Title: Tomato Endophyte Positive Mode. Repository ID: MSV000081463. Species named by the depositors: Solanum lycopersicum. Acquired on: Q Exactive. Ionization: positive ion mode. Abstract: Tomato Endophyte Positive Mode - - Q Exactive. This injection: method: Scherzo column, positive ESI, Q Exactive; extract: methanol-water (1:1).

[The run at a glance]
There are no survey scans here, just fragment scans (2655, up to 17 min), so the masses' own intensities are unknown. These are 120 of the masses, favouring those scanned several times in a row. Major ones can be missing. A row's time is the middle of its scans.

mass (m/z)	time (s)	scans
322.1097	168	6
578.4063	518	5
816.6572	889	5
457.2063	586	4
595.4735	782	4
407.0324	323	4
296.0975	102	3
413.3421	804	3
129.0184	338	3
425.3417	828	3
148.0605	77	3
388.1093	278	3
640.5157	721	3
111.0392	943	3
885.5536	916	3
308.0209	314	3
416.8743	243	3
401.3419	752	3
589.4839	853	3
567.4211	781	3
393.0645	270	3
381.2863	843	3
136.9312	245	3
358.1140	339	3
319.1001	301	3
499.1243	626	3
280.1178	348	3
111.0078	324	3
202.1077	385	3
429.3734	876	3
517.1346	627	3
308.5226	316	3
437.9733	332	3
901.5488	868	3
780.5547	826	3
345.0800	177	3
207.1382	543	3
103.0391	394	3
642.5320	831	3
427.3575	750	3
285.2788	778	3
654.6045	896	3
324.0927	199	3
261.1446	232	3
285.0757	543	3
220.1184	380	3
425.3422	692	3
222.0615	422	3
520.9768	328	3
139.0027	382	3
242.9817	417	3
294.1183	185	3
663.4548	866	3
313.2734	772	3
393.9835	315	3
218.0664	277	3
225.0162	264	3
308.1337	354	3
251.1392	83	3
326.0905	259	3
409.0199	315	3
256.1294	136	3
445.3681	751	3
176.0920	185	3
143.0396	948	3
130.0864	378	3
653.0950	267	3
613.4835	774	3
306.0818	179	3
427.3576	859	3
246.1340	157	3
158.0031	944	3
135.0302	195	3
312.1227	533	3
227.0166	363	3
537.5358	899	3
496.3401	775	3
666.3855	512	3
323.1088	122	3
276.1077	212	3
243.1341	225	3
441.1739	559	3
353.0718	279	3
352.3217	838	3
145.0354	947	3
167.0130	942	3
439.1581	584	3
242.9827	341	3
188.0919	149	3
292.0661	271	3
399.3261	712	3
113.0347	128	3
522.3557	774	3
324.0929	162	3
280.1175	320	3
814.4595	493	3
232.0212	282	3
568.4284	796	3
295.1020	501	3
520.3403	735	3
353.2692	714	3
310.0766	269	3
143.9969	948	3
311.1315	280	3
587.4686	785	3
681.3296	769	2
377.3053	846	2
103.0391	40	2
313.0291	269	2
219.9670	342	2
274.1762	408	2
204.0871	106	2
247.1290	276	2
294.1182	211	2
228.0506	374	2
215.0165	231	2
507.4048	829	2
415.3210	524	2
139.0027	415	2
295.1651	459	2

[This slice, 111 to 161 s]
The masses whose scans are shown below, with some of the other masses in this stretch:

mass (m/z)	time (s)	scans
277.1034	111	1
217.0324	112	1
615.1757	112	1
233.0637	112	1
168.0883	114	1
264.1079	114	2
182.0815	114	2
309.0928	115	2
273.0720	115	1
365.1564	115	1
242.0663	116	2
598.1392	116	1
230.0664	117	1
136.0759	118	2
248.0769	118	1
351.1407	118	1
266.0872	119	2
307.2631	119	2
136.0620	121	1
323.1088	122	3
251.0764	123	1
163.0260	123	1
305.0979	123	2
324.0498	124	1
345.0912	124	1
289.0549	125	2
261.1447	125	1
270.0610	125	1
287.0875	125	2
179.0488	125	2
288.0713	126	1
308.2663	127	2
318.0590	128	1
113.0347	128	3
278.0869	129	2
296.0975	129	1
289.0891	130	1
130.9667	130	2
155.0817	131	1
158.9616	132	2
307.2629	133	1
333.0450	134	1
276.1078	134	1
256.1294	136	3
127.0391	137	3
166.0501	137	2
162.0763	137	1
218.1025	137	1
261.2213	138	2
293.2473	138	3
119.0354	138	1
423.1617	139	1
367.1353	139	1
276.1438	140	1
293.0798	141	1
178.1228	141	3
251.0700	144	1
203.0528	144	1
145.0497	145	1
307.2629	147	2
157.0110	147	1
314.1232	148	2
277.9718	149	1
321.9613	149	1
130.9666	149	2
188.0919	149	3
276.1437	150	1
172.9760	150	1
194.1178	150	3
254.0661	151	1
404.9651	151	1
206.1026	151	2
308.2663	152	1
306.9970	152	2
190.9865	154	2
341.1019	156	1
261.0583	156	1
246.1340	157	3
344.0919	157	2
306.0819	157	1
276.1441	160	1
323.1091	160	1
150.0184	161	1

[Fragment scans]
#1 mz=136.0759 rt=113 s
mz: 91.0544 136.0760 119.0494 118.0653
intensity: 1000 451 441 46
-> Ion formula C8H10NO+; adduct and structure open. Possibly formed in the source. Confidence 1.00.
Fragment ions:
136.0760 = C8H10NO+ precursor
119.0494 = C8H7O+ loss of NH3
118.0653 = C8H8N+ loss of H2O
91.0544 = C7H7+ loss of CH3NO

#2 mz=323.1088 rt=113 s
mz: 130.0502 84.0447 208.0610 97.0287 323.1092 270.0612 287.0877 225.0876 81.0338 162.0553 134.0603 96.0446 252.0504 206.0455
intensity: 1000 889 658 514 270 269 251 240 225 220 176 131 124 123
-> Likely formula C11H18N2O9 ([M+H]+, ion C11H19N2O9+). Confidence 0.95. Likely class: Carboxylic acids and derivatives.
Fragment ions:
323.1092 = C11H19N2O9+ precursor
287.0877 = C11H15N2O7+ loss of 2 H2O
270.0612 = C11H12NO7+ loss of 2 H2O + NH3
252.0504 = C11H10NO6+
225.0876 = C10H13N2O4+
208.0610 = C10H10NO4+
206.0455 = C10H8NO4+
162.0553 = C9H8NO2+
134.0603 = C8H8NO+
130.0502 = C5H8NO3+
97.0287 = C5H5O2+
96.0446 = C5H6NO+
84.0447 = C4H6NO+
81.0338 = C5H5O+

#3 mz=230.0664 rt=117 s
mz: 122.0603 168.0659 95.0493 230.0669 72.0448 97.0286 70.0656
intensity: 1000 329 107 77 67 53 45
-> Ion formula C9H12NO6+; adduct and structure open. Possibly formed in the source. Confidence 1.00.
Fragment ions:
230.0669 = C9H12NO6+ precursor
168.0659 = C8H10NO3+ loss of CH2O3
122.0603 = C7H8NO+
97.0286 = C5H5O2+
95.0493 = C6H7O+
72.0448 = C3H6NO+
70.0656 = C4H8N+

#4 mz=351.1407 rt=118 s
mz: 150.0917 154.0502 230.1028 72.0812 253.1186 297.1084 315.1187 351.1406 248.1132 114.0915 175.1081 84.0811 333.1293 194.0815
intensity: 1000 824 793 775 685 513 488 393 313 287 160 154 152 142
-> Likely formula C13H22N2O9 ([M+H]+, ion C13H23N2O9+). Confidence 0.99. Likely class: Carboxylic acids and derivatives.
Fragment ions:
351.1406 = C13H23N2O9+ precursor
333.1293 = C13H21N2O8+ loss of H2O
315.1187 = C13H19N2O7+ loss of 2 H2O
297.1084 = C13H17N2O6+ loss of 3 H2O
253.1186 = C12H17N2O4+
248.1132 = C10H18NO6+
230.1028 = C10H16NO5+
194.0815 = C10H12NO3+
175.1081 = C7H15N2O3+
154.0502 = C7H8NO3+
150.0917 = C9H12NO+
114.0915 = C6H12NO+
84.0811 = C5H10N+
72.0812 = C4H10N+
Candidates for C13H22N2O9 [M+H]+, with the chance of each:
CC(C)C(NC(=O)C1OC(O)C(O)C(O)C1O)C(=O)NCC(=O)O (in silico), p=12%
something else, p=88%

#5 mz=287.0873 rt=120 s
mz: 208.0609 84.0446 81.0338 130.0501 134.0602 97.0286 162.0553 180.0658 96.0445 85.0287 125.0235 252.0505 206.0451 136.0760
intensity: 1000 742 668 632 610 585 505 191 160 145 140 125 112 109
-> Appears at about the same time as scan 2, and together they fit one molecule, C11H18N2O9, as [M+H]+ there and [M+H-2H2O]+ here. That would make the ion C11H15N2O7+.
Fragment ions:
252.0505 = C11H10NO6+ loss of H2O + NH3
208.0609 = C10H10NO4+ loss of CH5NO3
206.0451 = C10H8NO4+
180.0658 = C9H10NO3+
162.0553 = C9H8NO2+
136.0760 = C8H10NO+
134.0602 = C8H8NO+
130.0501 = C5H8NO3+
125.0235 = C6H5O3+
97.0286 = C5H5O2+
96.0445 = C5H6NO+
85.0287 = C4H5O2+
84.0446 = C4H6NO+
81.0338 = C5H5O+

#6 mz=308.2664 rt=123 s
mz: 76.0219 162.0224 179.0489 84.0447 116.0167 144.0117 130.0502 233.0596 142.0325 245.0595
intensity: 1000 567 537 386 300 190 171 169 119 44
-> Ion formula probably C20H35O2+. What was isolated is the M+1 isotope of that ion.

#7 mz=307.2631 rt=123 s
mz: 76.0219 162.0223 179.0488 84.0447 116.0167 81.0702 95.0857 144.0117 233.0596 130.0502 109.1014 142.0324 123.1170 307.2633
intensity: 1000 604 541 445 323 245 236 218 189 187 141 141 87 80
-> Ion formula C20H35O2+; adduct and structure open. A better scan would help confirm this. Much of the strong signal is not assigned to this ion.

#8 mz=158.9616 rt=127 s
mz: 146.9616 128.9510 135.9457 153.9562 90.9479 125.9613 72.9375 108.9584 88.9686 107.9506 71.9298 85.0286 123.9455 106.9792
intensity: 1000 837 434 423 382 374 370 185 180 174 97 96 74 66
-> Likely salt cluster ion. Confidence 0.80.

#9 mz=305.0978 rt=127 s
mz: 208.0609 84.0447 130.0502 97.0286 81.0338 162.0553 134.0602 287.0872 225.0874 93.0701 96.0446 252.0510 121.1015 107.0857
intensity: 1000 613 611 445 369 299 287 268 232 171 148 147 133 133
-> This mass peaks at the same time as that of scan 2, and the two masses fit one molecule, C11H18N2O9, as [M+H]+ there and [M+H-H2O]+ here. So this ion is probably C11H17N2O8+.
Fragment ions:
287.0872 = C11H15N2O7+ loss of H2O
252.0510 = C11H10NO6+ loss of 2 H2O + NH3
225.0874 = C10H13N2O4+ loss of CH4O4
208.0609 = C10H10NO4+
162.0553 = C9H8NO2+
134.0602 = C8H8NO+
130.0502 = C5H8NO3+
121.1015 = C9H13+
107.0857 = C8H11+
97.0286 = C5H5O2+
96.0446 = C5H6NO+
93.0701 = C7H9+
84.0447 = C4H6NO+
81.0338 = C5H5O+

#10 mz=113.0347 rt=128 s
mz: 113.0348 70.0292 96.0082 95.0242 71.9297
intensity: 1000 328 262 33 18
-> [M+H]+ of C4H4N2O2, probably Uracil, O=c1cc[nH]c(=O)[nH]1. Confidence 0.79. Likely class: Diazines.
Fragment ions:
113.0348 = C4H5N2O2+ precursor
96.0082 = C4H2NO2+ loss of NH3
95.0242 = C4H3N2O+ loss of H2O
70.0292 = C3H4NO+ loss of HNCO
Candidates for C4H4N2O2 [M+H]+, with the chance of each:
Uracil, O=c1cc[nH]c(=O)[nH]1, p=79%
something else, p=21%

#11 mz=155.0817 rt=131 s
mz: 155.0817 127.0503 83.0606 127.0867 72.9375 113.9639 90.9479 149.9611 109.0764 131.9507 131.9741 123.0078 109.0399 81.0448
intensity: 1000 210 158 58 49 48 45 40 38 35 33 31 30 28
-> Ion formula C7H11N2O2+; adduct and structure open. Confidence 1.00.
Fragment ions:
155.0817 = C7H11N2O2+ precursor
127.0867 = C6H11N2O+ loss of CO
127.0503 = C5H7N2O2+ loss of C2H4
109.0764 = C6H9N2+ loss of CH2O2
109.0399 = C5H5N2O+ loss of C2H6O
83.0606 = C4H7N2+ loss of C3H4O2
81.0448 = C4H5N2+ loss of C3H6O2

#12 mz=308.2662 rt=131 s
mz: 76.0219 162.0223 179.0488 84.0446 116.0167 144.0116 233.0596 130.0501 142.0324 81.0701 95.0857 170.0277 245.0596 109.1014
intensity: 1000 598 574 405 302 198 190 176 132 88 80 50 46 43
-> Ion formula probably C20H35O2+. What was isolated is the M+1 isotope of that ion.

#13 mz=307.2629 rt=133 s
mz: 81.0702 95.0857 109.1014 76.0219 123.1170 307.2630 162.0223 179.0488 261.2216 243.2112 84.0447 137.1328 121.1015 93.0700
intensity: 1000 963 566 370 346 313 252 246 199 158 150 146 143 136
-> Likely formula C20H34O2 ([M+H]+, ion C20H35O2+). Confidence 0.95. Likely class: Fatty Acyls.
Fragment ions:
307.2630 = C20H35O2+ precursor
261.2216 = C18H29O+ loss of C2H6O
243.2112 = C18H27+
137.1328 = C10H17+
123.1170 = C9H15+
121.1015 = C9H13+
109.1014 = C8H13+
95.0857 = C7H11+
93.0700 = C7H9+
81.0702 = C6H9+

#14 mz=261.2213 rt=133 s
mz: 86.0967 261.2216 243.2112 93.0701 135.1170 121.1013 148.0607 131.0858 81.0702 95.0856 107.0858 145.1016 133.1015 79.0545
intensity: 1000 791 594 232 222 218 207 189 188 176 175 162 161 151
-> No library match. Formula: undetermined. Losses from the precursor: H2O to 243.2112. Small ions: 145.1016 C11H13+, 135.1170 C10H15+, 133.1015 C10H13+, 131.0858 C10H11+, 121.1013 C9H13+, 107.0858 C8H11+, 95.0856 C7H11+, 93.0701 C7H9+, 81.0702 C6H9+, 79.0545 C6H7+.

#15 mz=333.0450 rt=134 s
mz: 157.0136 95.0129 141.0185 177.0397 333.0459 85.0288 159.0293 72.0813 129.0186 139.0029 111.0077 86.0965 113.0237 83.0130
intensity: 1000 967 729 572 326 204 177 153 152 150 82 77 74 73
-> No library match. Formula: undetermined. Losses from the precursor: C6H8O6 to 157.0136. Small ions: 157.0136 C6H5O5+, 129.0186 C5H5O4+, 113.0237 C5H5O3+, 111.0077 C5H3O3+, 95.0129 C5H3O2+, 86.0965 C5H12N+, 85.0288 C4H5O2+, 83.0130 C4H3O2+, 72.0813 C4H10N+.

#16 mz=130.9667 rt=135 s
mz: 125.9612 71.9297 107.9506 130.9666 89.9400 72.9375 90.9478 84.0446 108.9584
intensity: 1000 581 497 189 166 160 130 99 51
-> Likely inorganic or metal-containing ion. Confidence 0.80.

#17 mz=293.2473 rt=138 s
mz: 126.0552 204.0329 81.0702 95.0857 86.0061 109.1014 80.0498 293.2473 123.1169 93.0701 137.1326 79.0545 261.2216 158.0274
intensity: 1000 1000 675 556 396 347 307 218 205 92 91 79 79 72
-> Ion formula C19H33O2+; adduct and structure open. Much of the strong signal is not assigned to this ion.

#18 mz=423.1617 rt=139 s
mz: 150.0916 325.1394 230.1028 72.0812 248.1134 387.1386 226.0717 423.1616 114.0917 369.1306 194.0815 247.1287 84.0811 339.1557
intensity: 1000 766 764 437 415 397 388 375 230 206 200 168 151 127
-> Likely formula C16H26N2O11 ([M+H]+, ion C16H27N2O11+). Confidence 0.84.
Fragment ions:
423.1616 = C16H27N2O11+ precursor
387.1386 = C16H23N2O9+ loss of 2 H2O
369.1306 = C16H21N2O8+ loss of 3 H2O
325.1394 = C15H21N2O6+
248.1134 = C10H18NO6+
247.1287 = C10H19N2O5+
230.1028 = C10H16NO5+
226.0717 = C10H12NO5+
194.0815 = C10H12NO3+
150.0916 = C9H12NO+
114.0917 = C6H12NO+
84.0811 = C5H10N+
72.0812 = C4H10N+

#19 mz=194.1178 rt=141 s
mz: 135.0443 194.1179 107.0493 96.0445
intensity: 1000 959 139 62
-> [M]+ of C11H16NO2; a weak lead is (4-carboxyphenyl)methyl-trimethylazanium, C[N+](C)(C)Cc1ccc(C(=O)O)cc1 or something close to it. Confidence 0.52.
Fragment ions:
194.1179 = C11H16NO2+ precursor
135.0443 = C8H7O2+ loss of C3H9N
107.0493 = C7H7O+ loss of C4H9NO
96.0445 = C5H6NO+ loss of C6H10O
Candidates for C11H16NO2 [M]+, with the chance of each:
(4-carboxyphenyl)methyl-trimethylazanium, C[N+](C)(C)Cc1ccc(C(=O)O)cc1, p=33%
(3-carboxyphenyl)methyl-trimethylazanium, C[N+](C)(C)Cc1cccc(C(=O)O)c1, p=6%
something else, p=61%

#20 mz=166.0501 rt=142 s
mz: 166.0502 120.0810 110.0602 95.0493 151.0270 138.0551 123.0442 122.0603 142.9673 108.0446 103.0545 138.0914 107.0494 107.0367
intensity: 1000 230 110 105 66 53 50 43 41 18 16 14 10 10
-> Likely formula C8H7NO3 ([M+H]+, ion C8H8NO3+). Confidence 0.88.
Fragment ions:
166.0502 = C8H8NO3+ precursor
151.0270 = C7H5NO3+•
138.0551 = C7H8NO2+ loss of CO
123.0442 = C7H7O2+ loss of HNCO
122.0603 = C7H8NO+ loss of CO2
110.0602 = C6H8NO+ loss of C2O2
108.0446 = C6H6NO+ loss of C2H2O2
107.0494 = C7H7O+ loss of CHNO2
95.0493 = C6H7O+ loss of C2HNO2
Candidates for C8H7NO3 [M+H]+, with the chance of each:
Coixol, COc1ccc2nc(O)oc2c1, p=46%
5-methoxy-3H-1,3-benzoxazol-2-one, COc1ccc2oc(=O)[nH]c2c1, p=11%
something else, p=43%

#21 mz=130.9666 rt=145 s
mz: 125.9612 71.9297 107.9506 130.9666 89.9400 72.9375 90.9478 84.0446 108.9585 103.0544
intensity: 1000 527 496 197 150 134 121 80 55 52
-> Likely inorganic or metal-containing ion. Confidence 0.80.

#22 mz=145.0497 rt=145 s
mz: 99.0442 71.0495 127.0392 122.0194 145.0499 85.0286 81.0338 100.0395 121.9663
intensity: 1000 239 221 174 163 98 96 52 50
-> Ion formula C6H9O4+; adduct and structure open. Confidence 1.00.
Fragment ions:
145.0499 = C6H9O4+ precursor
127.0392 = C6H7O3+ loss of H2O
99.0442 = C5H7O2+ loss of CH2O2
85.0286 = C4H5O2+ loss of C2H4O2
81.0338 = C5H5O+ loss of CH2O2 + H2O
71.0495 = C4H7O+ loss of C2H2O3

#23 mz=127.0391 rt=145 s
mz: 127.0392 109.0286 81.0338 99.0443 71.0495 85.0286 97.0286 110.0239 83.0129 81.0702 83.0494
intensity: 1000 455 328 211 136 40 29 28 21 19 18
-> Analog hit: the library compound | Cc1cc(O)c(C)o1 | [M+H]+ | delta +13.9793 | +O -H2. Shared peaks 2, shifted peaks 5. Formula C6H6O3, [M+H]+. The scaffold is a hypothesis.
Fragment ions:
127.0392 = C6H7O3+ precursor
109.0286 = C6H5O2+ loss of H2O
99.0443 = C5H7O2+ loss of CO
85.0286 = C4H5O2+ loss of C2H2O
83.0129 = C4H3O2+ loss of C2H4O
81.0338 = C5H5O+ loss of CH2O2
71.0495 = C4H7O+ loss of C2O2

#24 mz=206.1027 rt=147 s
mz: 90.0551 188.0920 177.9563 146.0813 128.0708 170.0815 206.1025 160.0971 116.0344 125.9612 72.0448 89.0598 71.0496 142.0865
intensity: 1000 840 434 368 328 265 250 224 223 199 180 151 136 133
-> Likely formula C8H15NO5 ([M+H]+, ion C8H16NO5+). Confidence 0.99.
Fragment ions:
206.1025 = C8H16NO5+ precursor
188.0920 = C8H14NO4+ loss of H2O
170.0815 = C8H12NO3+ loss of 2 H2O
160.0971 = C7H14NO3+ loss of CH2O2
146.0813 = C6H12NO3+ loss of C2H4O2
142.0865 = C7H12NO2+ loss of CH2O2 + H2O
128.0708 = C6H10NO2+ loss of C2H6O3
116.0344 = C4H6NO3+ loss of C4H10O2
90.0551 = C3H8NO2+
89.0598 = C4H9O2+
72.0448 = C3H6NO+
71.0496 = C4H7O+
Candidates for C8H15NO5 [M+H]+, with the chance of each:
3-[(2,3-dihydroxy-3-methylbutanoyl)amino]propanoic acid, CC(C)(O)C(O)C(=O)NCCC(=O)O, p=10%
something else, p=90%

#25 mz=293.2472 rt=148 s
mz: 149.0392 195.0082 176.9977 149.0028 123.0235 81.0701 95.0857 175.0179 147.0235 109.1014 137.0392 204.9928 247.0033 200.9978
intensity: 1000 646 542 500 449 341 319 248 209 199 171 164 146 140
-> Ion formula probably C19H33O2+.

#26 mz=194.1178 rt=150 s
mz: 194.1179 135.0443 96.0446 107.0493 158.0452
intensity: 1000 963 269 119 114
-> Ion formula C11H16NO2+; adduct and structure open. Confidence 1.00.
Fragment ions:
194.1179 = C11H16NO2+ precursor
135.0443 = C8H7O2+ loss of C3H9N
107.0493 = C7H7O+ loss of C4H9NO
96.0446 = C5H6NO+ loss of C6H10O

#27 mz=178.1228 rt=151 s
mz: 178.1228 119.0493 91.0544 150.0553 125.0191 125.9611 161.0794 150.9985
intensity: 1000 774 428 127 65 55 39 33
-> Ion formula C11H16NO+; adduct and structure open. Confidence 1.00.
Fragment ions:
178.1228 = C11H16NO+ precursor
119.0493 = C8H7O+ loss of C3H9N
91.0544 = C7H7+ loss of C4H9NO
Candidates for C11H16NO [M]+, with the chance of each:
[(E)-2-(4-hydroxyphenyl)ethenyl]-trimethylazanium, C[N+](C)(C)C=Cc1ccc(O)cc1, p=12%
trimethyl(phenacyl)azanium, C[N+](C)(C)CC(=O)c1ccccc1, p=10%
trimethyl-(4-methylbenzoyl)azanium, Cc1ccc(C(=O)[N+](C)(C)C)cc1, p=6%
(2-formylphenyl)methyl-trimethylazanium, C[N+](C)(C)Cc1ccccc1C=O, p=5%
something else, p=67%

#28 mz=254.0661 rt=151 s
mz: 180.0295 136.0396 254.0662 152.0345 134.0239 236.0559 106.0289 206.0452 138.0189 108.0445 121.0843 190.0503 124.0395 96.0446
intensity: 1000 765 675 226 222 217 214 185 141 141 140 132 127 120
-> Ion formula C11H12NO6+; adduct and structure open. Confidence 0.99.
Fragment ions:
254.0662 = C11H12NO6+ precursor
236.0559 = C11H10NO5+ loss of H2O
206.0452 = C10H8NO4+ loss of CH4O2
190.0503 = C10H8NO3+ loss of CH2O2 + H2O
180.0295 = C8H6NO4+ loss of C3H6O2
152.0345 = C7H6NO3+
138.0189 = C6H4NO3+
136.0396 = C7H6NO2+
134.0239 = C7H4NO2+
124.0395 = C6H6NO2+
108.0445 = C6H6NO+
106.0289 = C6H4NO+
96.0446 = C5H6NO+

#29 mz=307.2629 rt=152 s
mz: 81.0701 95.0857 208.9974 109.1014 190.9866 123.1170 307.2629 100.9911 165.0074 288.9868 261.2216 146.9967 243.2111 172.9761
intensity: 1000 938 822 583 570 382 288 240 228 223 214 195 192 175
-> A weak lead: FA 18:3 ethyl ester, C20H34O2, [M+H]+. Confidence 0.56.
Fragment ions:
307.2629 = C20H35O2+ precursor
261.2216 = C18H29O+ loss of C2H6O
243.2111 = C18H27+
123.1170 = C9H15+
109.1014 = C8H13+
95.0857 = C7H11+
81.0701 = C6H9+

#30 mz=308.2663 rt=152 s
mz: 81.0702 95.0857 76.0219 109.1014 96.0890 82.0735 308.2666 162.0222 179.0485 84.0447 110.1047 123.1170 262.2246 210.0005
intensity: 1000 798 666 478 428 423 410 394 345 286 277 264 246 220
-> Ion formula probably C20H35O2+. What was isolated is the M+1 isotope of that ion.

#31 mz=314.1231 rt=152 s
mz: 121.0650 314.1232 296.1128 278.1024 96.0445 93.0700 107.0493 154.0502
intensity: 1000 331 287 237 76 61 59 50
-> Likely formula C14H19NO7 ([M+H]+, ion C14H20NO7+). Confidence 0.82.
Fragment ions:
314.1232 = C14H20NO7+ precursor
296.1128 = C14H18NO6+ loss of H2O
278.1024 = C14H16NO5+ loss of 2 H2O
154.0502 = C7H8NO3+
121.0650 = C8H9O+
107.0493 = C7H7O+
96.0445 = C5H6NO+
93.0700 = C7H9+

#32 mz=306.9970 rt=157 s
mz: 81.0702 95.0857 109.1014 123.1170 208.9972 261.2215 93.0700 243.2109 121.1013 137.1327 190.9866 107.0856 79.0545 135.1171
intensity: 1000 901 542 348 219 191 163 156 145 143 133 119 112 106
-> Reads as calcium adduct ion (CaC8H11O10+). A better scan would help confirm this. Confidence 0.90.

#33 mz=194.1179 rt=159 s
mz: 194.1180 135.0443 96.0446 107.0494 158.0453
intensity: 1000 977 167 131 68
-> Ion formula C11H16NO2+; adduct and structure open. Confidence 1.00.
Fragment ions:
194.1180 = C11H16NO2+ precursor
135.0443 = C8H7O2+ loss of C3H9N
107.0494 = C7H7O+ loss of C4H9NO
96.0446 = C5H6NO+ loss of C6H10O

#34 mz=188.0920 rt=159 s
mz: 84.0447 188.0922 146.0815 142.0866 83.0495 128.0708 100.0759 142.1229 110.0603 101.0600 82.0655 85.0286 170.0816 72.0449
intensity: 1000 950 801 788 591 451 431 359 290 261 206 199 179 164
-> This mass peaks at the same time as that of scan 24, and the two masses fit one molecule, C8H15NO5, as [M+H]+ there and [M+H-H2O]+ here. So this ion is probably C8H14NO4+.
Fragment ions:
188.0922 = C8H14NO4+ precursor
170.0816 = C8H12NO3+ loss of H2O
146.0815 = C6H12NO3+ loss of C2H2O
142.0866 = C7H12NO2+ loss of CH2O2
128.0708 = C6H10NO2+ loss of C2H4O2
110.0603 = C6H8NO+ loss of C2H6O3
101.0600 = C5H9O2+ loss of C3H5NO2
100.0759 = C5H10NO+ loss of C3H4O3
85.0286 = C4H5O2+
84.0447 = C4H6NO+
83.0495 = C5H7O+
82.0655 = C5H8N+
72.0449 = C3H6NO+

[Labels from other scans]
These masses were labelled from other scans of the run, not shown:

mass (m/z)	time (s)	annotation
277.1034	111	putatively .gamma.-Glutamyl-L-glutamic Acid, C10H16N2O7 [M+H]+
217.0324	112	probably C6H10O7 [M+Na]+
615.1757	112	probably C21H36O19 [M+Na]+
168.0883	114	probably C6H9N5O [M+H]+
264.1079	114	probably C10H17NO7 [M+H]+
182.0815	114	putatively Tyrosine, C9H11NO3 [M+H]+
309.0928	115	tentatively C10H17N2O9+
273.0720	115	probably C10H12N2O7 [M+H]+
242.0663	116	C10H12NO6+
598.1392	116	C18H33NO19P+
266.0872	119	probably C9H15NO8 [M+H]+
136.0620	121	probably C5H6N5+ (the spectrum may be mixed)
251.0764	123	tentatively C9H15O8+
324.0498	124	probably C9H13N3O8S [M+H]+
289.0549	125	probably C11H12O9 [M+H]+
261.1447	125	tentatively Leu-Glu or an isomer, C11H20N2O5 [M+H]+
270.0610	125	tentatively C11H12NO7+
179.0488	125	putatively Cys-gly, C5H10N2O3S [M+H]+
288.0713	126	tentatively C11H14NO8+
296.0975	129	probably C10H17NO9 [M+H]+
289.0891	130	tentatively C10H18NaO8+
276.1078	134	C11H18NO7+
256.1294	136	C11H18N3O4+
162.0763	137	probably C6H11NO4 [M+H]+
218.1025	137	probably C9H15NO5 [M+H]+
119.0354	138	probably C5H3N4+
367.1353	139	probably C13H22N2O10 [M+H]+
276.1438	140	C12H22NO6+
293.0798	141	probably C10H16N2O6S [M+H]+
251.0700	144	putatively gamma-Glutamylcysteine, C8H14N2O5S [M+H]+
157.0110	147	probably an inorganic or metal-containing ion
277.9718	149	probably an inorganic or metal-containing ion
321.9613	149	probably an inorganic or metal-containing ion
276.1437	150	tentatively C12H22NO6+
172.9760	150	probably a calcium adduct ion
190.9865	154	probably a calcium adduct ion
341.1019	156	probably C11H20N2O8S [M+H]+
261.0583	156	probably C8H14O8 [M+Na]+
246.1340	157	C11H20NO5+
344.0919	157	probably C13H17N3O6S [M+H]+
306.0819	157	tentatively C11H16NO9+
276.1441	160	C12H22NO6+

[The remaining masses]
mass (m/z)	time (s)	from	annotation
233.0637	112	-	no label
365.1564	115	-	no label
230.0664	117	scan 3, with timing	probably [M+H-2H2O]+ of the molecule that gives 266.0872 (C9H15NO8)
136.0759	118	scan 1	C8H10NO+
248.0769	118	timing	probably [M+H-H2O]+ of the molecule that gives 266.0872 (C9H15NO8)
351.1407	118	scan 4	probably C13H22N2O9 [M+H]+
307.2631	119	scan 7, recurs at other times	probably C20H35O2+ (the spectrum may be mixed) (perhaps background, or a peak's tail)
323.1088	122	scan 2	probably C11H18N2O9 [M+H]+
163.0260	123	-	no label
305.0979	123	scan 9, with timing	probably [M+H-H2O]+ of the molecule that gives 323.1088 (C11H18N2O9)
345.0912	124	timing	probably [M+Na]+ of the molecule that gives 323.1088 (C11H18N2O9)
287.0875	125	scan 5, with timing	probably [M+H-2H2O]+ of the molecule that gives 323.1088 (C11H18N2O9)
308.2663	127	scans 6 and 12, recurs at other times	perhaps an isotope peak of C20H35O2+ (perhaps background, or a peak's tail)
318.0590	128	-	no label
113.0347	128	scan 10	likely Uracil, C4H4N2O2 [M+H]+
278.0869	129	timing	probably [M+H-H2O]+ of the molecule that gives 296.0975 (C10H17NO9)
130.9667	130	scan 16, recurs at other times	probably an inorganic or metal-containing ion (perhaps background, or a peak's tail)
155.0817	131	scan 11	C7H11N2O2+
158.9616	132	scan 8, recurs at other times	probably a salt cluster ion (perhaps background, or a peak's tail)
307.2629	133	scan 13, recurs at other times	probably C20H34O2 [M+H]+ (perhaps background, or a peak's tail)
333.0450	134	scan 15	no label
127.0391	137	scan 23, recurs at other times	probably C6H6O3 [M+H]+ (perhaps background, or a peak's tail)
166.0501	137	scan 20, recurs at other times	probably C8H7NO3 [M+H]+ (perhaps background, or a peak's tail)
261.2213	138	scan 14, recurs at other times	no label (perhaps background, or a peak's tail)
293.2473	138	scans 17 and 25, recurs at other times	probably C19H33O2+ (the spectrum may be mixed) (perhaps background, or a peak's tail)
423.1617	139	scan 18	probably C16H26N2O11 [M+H]+
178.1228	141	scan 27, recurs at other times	C11H16NO+ (perhaps background, or a peak's tail)
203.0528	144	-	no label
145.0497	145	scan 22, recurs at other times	C6H9O4+ (perhaps background, or a peak's tail)
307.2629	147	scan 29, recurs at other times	tentatively FA 18:3 ethyl ester, C20H34O2 [M+H]+ (perhaps background, or a peak's tail)
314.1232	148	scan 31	probably C14H19NO7 [M+H]+
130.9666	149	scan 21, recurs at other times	probably an inorganic or metal-containing ion (perhaps background, or a peak's tail)
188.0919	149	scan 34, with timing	probably [M+H-H2O]+ of the molecule that gives 206.1026 (C8H15NO5)
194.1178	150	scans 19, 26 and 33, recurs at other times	tentatively (4-carboxyphenyl)methyl-trimethylazanium or an isomer, C11H16NO2 [M]+, usually a lab contaminant (perhaps background, or a peak's tail)
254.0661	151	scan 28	C11H12NO6+
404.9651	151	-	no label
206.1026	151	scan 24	probably C8H15NO5 [M+H]+
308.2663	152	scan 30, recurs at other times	perhaps an isotope peak of C20H35O2+ (perhaps background, or a peak's tail)
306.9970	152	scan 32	probably a calcium adduct ion
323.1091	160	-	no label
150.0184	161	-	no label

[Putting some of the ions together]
- At 119 s, 3 masses probably come from one molecule, C9H15NO8: 266.0872 [M+H]+, 248.0769 [M+H-H2O]+ and 230.0664 [M+H-2H2O]+.
- At 122 s, 4 masses probably come from one molecule, C11H18N2O9: 323.1088 [M+H]+, 345.0912 [M+Na]+, 305.0979 [M+H-H2O]+ and 287.0875 [M+H-2H2O]+.
- At 129 s, 2 masses probably come from one molecule, C10H17NO9: 296.0975 [M+H]+ and 278.0869 [M+H-H2O]+.
- At 151 s, 2 masses probably come from one molecule, C8H15NO5: 206.1026 [M+H]+ and 188.0919 [M+H-H2O]+.